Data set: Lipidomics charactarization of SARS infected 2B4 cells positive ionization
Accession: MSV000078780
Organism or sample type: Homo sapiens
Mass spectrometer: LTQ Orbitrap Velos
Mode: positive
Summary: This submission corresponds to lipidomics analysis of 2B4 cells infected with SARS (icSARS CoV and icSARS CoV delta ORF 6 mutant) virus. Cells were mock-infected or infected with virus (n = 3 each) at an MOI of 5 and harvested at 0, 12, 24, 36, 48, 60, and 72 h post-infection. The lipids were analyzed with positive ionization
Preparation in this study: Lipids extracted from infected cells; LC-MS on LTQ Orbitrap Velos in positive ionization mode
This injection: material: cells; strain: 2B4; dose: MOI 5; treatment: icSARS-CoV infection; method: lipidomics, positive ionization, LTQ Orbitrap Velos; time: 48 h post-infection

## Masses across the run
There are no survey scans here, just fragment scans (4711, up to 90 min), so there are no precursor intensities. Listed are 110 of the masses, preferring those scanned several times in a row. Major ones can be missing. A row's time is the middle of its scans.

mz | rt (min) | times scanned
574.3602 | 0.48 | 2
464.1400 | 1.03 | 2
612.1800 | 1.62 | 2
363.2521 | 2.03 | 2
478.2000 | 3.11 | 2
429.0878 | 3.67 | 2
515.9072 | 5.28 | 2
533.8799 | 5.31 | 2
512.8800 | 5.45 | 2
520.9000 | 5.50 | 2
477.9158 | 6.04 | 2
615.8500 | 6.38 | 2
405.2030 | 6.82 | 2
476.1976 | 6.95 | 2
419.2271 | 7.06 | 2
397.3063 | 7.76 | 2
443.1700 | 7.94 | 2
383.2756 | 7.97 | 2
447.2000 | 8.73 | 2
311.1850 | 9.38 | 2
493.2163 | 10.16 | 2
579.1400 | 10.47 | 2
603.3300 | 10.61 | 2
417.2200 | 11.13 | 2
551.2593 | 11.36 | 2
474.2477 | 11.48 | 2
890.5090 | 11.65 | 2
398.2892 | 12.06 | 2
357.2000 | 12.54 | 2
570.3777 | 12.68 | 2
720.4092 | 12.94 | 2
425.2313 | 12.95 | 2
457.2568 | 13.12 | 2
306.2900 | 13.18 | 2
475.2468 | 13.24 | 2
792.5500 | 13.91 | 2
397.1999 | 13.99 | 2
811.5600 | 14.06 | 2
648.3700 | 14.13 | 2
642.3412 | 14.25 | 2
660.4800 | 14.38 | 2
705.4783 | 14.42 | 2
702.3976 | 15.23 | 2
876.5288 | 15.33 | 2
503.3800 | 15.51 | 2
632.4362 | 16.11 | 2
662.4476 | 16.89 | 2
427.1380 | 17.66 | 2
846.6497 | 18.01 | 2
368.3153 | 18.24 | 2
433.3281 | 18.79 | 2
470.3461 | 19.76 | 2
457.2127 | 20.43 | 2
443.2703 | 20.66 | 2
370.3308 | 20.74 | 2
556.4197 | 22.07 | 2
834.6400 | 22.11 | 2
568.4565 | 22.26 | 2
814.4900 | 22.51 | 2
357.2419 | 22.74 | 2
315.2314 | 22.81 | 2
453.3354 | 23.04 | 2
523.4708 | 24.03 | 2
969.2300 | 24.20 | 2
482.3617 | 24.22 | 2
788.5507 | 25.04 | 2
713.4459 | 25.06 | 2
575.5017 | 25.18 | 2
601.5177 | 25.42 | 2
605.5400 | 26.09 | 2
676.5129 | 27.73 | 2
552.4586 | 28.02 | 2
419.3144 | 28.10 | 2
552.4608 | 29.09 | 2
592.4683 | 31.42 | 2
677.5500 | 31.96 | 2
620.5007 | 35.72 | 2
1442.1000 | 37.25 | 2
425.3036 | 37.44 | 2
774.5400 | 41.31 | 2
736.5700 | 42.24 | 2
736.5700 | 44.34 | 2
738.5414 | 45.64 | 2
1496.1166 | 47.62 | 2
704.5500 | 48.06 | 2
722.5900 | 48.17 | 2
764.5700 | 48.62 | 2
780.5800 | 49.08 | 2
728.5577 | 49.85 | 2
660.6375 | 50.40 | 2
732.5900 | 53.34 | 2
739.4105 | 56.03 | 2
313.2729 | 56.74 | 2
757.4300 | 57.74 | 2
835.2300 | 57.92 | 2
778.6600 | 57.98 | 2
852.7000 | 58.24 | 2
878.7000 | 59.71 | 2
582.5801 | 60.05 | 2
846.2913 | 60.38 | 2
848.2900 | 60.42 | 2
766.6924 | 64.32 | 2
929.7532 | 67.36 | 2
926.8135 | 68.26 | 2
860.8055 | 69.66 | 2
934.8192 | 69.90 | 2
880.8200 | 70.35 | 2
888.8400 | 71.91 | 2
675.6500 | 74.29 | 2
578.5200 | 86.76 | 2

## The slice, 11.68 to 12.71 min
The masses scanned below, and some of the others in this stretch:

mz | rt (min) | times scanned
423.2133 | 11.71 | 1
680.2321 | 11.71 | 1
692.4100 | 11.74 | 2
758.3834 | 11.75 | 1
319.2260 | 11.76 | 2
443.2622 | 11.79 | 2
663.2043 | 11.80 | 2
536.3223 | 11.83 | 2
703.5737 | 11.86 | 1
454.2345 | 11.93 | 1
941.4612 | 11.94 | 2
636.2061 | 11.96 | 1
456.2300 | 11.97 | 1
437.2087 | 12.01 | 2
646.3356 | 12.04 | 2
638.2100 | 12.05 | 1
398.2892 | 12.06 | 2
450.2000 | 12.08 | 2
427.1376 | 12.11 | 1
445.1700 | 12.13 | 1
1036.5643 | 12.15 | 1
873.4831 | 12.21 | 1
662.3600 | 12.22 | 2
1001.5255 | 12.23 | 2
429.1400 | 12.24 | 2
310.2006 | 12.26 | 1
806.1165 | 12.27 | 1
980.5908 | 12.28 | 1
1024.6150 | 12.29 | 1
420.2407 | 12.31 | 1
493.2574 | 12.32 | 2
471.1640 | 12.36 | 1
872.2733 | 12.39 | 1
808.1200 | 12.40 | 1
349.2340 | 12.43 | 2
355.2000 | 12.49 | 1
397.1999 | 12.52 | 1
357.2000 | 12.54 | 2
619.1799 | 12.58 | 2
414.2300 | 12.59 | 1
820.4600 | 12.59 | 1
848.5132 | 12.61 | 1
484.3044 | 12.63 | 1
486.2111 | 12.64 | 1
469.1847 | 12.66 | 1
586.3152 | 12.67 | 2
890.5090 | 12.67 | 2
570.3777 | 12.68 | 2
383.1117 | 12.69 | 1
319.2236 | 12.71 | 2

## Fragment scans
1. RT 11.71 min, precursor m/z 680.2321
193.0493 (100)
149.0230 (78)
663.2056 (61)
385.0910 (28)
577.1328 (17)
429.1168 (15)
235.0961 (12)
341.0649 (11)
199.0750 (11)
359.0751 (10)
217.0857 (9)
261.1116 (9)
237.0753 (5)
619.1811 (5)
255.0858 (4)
Ion C35H38NO13+, likely [M+NH4]+ of C35H34O13; structure open.
Peaks: 149.0230 C8H5O3+; 193.0493 C10H9O4+; 199.0750 C13H11O2+; 217.0857 C13H13O3+; 235.0961 C13H15O4+; 237.0753 C12H13O5+; 255.0858 C12H15O6+; 261.1116 C15H17O4+; 341.0649 C18H13O7+; 359.0751 C18H15O8+; 385.0910 C20H17O8+; 429.1168 C22H21O9+; 577.1328 C30H25O12+; 619.1811 C33H31O12+ loss of C2H7NO; 663.2056 C35H35O13+ loss of NH3

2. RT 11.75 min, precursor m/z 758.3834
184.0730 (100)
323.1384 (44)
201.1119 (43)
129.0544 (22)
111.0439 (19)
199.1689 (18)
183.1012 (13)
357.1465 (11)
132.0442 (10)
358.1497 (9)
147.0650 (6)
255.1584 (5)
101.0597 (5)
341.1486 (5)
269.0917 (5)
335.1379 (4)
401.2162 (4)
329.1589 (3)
Small ions: 129.0544 C6H9O3+, 111.0439 C6H7O2+. Ranked ion formulas (unconfirmed): C39H56N3O12+ 0.09. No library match.

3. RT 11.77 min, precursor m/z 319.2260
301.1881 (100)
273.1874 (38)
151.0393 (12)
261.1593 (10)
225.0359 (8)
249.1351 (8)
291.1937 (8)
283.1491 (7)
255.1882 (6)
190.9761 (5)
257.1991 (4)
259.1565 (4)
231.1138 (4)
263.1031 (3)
Ion formula probably C20H31O3+. Some main peaks are unassigned, so the spectrum may be mixed.

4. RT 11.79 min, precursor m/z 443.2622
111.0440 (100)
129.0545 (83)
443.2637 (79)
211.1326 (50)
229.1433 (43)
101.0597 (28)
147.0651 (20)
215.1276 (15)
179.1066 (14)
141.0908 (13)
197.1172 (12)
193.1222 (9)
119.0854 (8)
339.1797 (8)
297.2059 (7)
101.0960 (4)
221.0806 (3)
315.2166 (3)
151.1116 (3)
Ion C23H39O8+, likely [M+H]+ of C23H38O8; structure open.
Peaks: 101.0597 C5H9O2+; 101.0960 C6H13O+; 111.0440 C6H7O2+; 119.0854 C9H11+; 129.0545 C6H9O3+; 141.0908 C8H13O2+; 147.0651 C6H11O4+; 179.1066 C11H15O2+; 193.1222 C12H17O2+; 197.1172 C11H17O3+; 211.1326 C12H19O3+; 215.1276 C11H19O4+; 229.1433 C12H21O4+; 297.2059 C17H29O4+; 339.1797 C18H27O6+; 443.2637 C23H39O8+ precursor
Structure candidates for C23H38O8 [M+H]+, most likely first: CC1(C)COC(=O)CCCCC(=O)OCCCCCCOC(=O)CCCCC(=O)OC1 (15%); CC1(C)CCOC(=O)CCCCC(=O)OCC(C)(C)COC(=O)CCCCC(=O)OC1 (in silico) (11%); something else (74%)

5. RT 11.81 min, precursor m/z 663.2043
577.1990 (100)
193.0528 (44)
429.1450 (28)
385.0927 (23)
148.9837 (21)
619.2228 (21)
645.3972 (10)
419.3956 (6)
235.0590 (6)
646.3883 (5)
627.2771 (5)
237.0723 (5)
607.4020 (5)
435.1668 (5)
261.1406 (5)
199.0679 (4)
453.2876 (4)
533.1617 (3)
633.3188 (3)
Ion formula probably C35H35O13+. This ion alone may not settle the call. Some main peaks are unassigned, so the spectrum may be mixed.

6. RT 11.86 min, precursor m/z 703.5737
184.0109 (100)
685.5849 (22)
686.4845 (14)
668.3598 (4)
Ranked ion formulas (unconfirmed): C39H80N2O6P+ 0.18. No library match.

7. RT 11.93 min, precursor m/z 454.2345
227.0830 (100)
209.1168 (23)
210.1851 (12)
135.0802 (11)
Ion formula probably C24H37ClNO5+.
Peaks: 135.0802 C9H11O+; 209.1168 C12H17O3+; 210.1851 C13H24NO+; 227.0830 C12H16ClO2+

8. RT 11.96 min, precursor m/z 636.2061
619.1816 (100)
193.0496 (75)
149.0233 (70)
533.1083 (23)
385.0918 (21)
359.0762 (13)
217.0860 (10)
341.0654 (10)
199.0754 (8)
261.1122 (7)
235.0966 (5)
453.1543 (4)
Ion C33H34NO12+, likely [M+NH4]+ of C33H30O12; structure open.
Peaks: 149.0233 C8H5O3+; 193.0496 C10H9O4+; 199.0754 C13H11O2+; 217.0860 C13H13O3+; 235.0966 C13H15O4+; 261.1122 C15H17O4+; 341.0654 C18H13O7+; 359.0762 C18H15O8+; 385.0918 C20H17O8+; 533.1083 C28H21O11+; 619.1816 C33H31O12+ loss of NH3

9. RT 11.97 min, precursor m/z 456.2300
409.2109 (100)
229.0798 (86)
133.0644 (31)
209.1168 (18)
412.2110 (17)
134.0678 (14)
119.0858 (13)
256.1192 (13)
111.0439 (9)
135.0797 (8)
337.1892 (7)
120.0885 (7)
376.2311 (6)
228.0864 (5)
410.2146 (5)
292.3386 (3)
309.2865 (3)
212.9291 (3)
Small ions: 119.0858 C9H11+, 111.0439 C6H7O2+. Formula: undetermined. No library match.

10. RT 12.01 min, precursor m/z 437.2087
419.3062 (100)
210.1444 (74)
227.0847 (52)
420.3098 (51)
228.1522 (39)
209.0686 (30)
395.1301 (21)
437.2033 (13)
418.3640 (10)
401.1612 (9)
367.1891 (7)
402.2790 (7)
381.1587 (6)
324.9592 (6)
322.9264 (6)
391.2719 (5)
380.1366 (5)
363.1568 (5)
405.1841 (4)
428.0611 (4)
Ion formula probably C24H34ClO5+. This ion alone may not settle the call. Some main peaks are unassigned, so the spectrum may be mixed.

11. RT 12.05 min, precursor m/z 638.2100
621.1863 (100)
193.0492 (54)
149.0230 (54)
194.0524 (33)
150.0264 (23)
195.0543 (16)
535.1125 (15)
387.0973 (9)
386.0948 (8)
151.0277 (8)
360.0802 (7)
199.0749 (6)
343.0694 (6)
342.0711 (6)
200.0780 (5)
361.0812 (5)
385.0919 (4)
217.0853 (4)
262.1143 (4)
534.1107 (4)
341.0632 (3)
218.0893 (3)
Ion formula probably C33H34NO12+. The selected precursor is its M+2 isotope peak.

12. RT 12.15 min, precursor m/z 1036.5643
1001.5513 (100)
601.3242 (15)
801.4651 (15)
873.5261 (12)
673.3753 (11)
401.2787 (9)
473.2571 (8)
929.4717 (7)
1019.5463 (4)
Ion formula probably C50H86NO21+. This ion alone may not settle the call.
Peaks: 473.2571 C20H41O12+; 673.3753 C34H57O13+; 801.4651 C41H69O15+; 1001.5513 C50H83NO19+•

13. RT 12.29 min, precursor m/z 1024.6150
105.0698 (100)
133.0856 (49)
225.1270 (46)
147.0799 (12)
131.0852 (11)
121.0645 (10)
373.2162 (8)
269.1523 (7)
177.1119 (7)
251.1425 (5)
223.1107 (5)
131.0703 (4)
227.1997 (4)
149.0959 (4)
Small ions: 133.0856 C6H13O3+, 131.0852 C10H11+, 121.0645 C8H9O+, 105.0698 C8H9+. Often a marker: 133.0856 (polyethylene glycol unit); isomers are possible. Formula: undetermined. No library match.

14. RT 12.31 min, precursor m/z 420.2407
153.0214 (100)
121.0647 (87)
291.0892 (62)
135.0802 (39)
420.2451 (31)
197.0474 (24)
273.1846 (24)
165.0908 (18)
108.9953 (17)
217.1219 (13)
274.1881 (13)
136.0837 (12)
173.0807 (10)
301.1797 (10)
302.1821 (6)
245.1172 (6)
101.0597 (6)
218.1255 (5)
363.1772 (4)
Tentatively entsufon, CC(C)(C)CC(C)(C)c1ccc(OCCOCCOCCS(=O)(=O)O)cc1 or a related isomer (C20H34O6S, [M+NH4]+).
Peaks: 101.0597 C5H9O2+; 108.9953 C2H5O3S+; 121.0647 C8H9O+; 135.0802 C9H11O+; 153.0214 C4H9O4S+; 165.0908 C10H13O2+; 173.0807 C8H13O4+; 197.0474 C6H13O5S+; 217.1219 C14H17O2+; 273.1846 C18H25O2+; 291.0892 C12H19O6S+; 301.1797 C19H25O3+; 420.2451 C20H38NO6S+ precursor
Structure candidates for C20H34O6S [M+NH4]+, most likely first: entsufon, CC(C)(C)CC(C)(C)c1ccc(OCCOCCOCCS(=O)(=O)O)cc1 (46%); something else (54%)

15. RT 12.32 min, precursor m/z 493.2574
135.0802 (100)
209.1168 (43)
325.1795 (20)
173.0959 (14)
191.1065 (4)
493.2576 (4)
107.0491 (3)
Ion formula C30H37O6+; adduct and structure open.
Peaks: 135.0802 C9H11O+; 173.0959 C12H13O+; 209.1168 C12H17O3+; 325.1795 C21H25O3+; 493.2576 C30H37O6+ precursor

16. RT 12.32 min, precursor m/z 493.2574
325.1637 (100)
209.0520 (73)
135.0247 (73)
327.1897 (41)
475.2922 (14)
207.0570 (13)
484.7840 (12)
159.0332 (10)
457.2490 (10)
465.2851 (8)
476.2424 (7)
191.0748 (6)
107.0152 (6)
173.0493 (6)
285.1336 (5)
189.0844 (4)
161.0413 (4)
Ion formula C30H37O6+; adduct and structure open. This scan alone may not settle the call. Some main peaks are unassigned, so the spectrum may be mixed.

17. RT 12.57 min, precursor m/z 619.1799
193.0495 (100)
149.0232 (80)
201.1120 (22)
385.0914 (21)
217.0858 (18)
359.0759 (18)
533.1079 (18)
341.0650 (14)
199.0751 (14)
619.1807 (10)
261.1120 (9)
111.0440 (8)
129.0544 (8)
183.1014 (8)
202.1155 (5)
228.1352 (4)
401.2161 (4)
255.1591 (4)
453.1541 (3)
Ranked ion formulas (unconfirmed): C33H31O12+ 0.70. The first would be C33H30O12 as [M+H]+. Assuming C33H31O12+: fragment formulas: 533.1079 C28H21O11+, 385.0914 C20H17O8+, 359.0759 C18H15O8+, 341.0650 C18H13O7+, 261.1120 C15H17O4+, 217.0858 C13H13O3+, 201.1120 C10H17O4+, 199.0751 C13H11O2+, 193.0495 C10H9O4+, 183.1014 C10H15O3+, 149.0232 C8H5O3+, 129.0544 C6H9O3+, 111.0440 C6H7O2+. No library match.

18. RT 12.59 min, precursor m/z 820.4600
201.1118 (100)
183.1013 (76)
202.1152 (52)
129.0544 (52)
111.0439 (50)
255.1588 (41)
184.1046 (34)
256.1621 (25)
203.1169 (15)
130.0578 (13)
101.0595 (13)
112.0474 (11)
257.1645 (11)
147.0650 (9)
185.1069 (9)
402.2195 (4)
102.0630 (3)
Ion formula probably C40H68NO16+. The selected precursor is its M+2 isotope peak.

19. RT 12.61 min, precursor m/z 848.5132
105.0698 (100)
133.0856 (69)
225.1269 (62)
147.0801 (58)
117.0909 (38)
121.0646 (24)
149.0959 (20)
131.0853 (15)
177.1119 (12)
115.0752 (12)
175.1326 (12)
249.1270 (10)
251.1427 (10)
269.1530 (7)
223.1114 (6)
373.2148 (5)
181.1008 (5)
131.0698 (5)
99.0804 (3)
Small ions: 149.0959 C10H13O+, 133.0856 C6H13O3+, 131.0853 C10H11+, 121.0646 C8H9O+, 117.0909 C6H13O2+, 115.0752 C6H11O2+, 105.0698 C8H9+. Often a marker: 133.0856 (polyethylene glycol unit); isomers are possible. Formula: undetermined. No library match.

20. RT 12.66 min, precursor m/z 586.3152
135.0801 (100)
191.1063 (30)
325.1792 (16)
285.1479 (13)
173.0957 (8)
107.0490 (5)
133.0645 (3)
Ion C36H44NO6+, likely [M+NH4]+ of C36H40O6; structure open.
Peaks: 107.0490 C7H7O+; 135.0801 C9H11O+; 173.0957 C12H13O+; 191.1063 C12H15O2+; 285.1479 C18H21O3+; 325.1792 C21H25O3+
Structure candidates for C36H40O6 [M+NH4]+, most likely first: CC(C)(c1ccc(O)cc1)c1ccc(OCC(O)COc2ccc(C(C)(C)c3ccc(OCC4CO4)cc3)cc2)cc1 (22%); CC1(C)c2ccc(cc2)OCC(O)COc2ccc(cc2)C(C)(C)c2ccc(cc2)OCC(O)COc2ccc1cc2 (22%); something else (56%)

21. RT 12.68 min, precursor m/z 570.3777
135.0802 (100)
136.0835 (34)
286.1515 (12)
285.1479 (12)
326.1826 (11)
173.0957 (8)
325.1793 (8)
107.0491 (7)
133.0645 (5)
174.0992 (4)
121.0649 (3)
Ion formula probably C34H52NO6+. This ion alone may not settle the call.
Peaks: 107.0491 C7H7O+; 133.0645 C9H9O+; 135.0802 C9H11O+; 173.0957 C12H13O+; 285.1479 C18H21O3+; 325.1793 C21H25O3+

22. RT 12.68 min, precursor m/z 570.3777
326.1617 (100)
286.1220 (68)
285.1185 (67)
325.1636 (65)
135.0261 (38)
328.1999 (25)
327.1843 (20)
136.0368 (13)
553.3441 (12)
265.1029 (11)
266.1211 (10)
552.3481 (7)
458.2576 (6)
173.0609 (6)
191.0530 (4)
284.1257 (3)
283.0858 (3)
Ion formula probably C34H52NO6+. This ion alone may not settle the call.

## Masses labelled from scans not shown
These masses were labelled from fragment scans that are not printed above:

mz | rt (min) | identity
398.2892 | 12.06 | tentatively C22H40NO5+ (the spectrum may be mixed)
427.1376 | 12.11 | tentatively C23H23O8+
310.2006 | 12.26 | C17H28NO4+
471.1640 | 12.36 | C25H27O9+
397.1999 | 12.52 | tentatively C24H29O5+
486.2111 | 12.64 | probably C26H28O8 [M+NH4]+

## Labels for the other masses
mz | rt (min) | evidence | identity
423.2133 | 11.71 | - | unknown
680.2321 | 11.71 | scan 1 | probably C35H34O13 [M+NH4]+
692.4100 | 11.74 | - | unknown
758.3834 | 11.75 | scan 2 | unknown
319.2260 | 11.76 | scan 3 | tentatively C20H31O3+ (the spectrum may be mixed)
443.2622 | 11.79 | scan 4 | probably C23H38O8 [M+H]+
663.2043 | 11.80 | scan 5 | tentatively C35H35O13+ (the spectrum may be mixed)
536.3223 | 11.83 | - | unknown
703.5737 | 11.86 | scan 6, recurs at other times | unknown (perhaps background, or a peak's tail)
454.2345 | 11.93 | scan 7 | tentatively C24H37ClNO5+
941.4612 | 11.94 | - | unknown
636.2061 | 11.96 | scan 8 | probably C33H30O12 [M+NH4]+
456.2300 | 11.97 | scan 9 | unknown
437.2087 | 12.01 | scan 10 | tentatively C24H34ClO5+ (the spectrum may be mixed)
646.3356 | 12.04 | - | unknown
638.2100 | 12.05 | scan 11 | perhaps an isotope peak of C33H34NO12+
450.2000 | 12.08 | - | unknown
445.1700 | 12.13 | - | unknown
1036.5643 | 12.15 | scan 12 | tentatively C50H86NO21+
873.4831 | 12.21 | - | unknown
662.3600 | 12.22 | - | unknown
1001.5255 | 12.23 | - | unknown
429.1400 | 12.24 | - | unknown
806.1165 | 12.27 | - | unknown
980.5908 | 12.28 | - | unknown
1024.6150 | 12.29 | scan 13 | unknown
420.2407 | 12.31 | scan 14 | tentatively entsufon or an isomer, C20H34O6S [M+NH4]+, usually a lab contaminant
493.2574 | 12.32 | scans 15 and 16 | C30H37O6+
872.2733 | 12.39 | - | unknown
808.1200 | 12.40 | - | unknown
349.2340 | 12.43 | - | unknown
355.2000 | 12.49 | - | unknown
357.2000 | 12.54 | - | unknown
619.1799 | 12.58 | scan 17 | unknown
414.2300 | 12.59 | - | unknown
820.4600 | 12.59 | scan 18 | perhaps an isotope peak of C40H68NO16+
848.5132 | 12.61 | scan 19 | unknown
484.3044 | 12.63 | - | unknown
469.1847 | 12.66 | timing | probably [M+H]+ of the molecule that gives 486.2111 (C26H28O8)
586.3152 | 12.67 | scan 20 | probably C36H40O6 [M+NH4]+
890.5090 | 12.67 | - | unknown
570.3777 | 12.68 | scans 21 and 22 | tentatively C34H52NO6+
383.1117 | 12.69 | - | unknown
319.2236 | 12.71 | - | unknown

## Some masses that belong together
- At 12.64 min, 2 masses probably come from one molecule, C26H28O8: 486.2111 [M+NH4]+ and 469.1847 [M+H]+.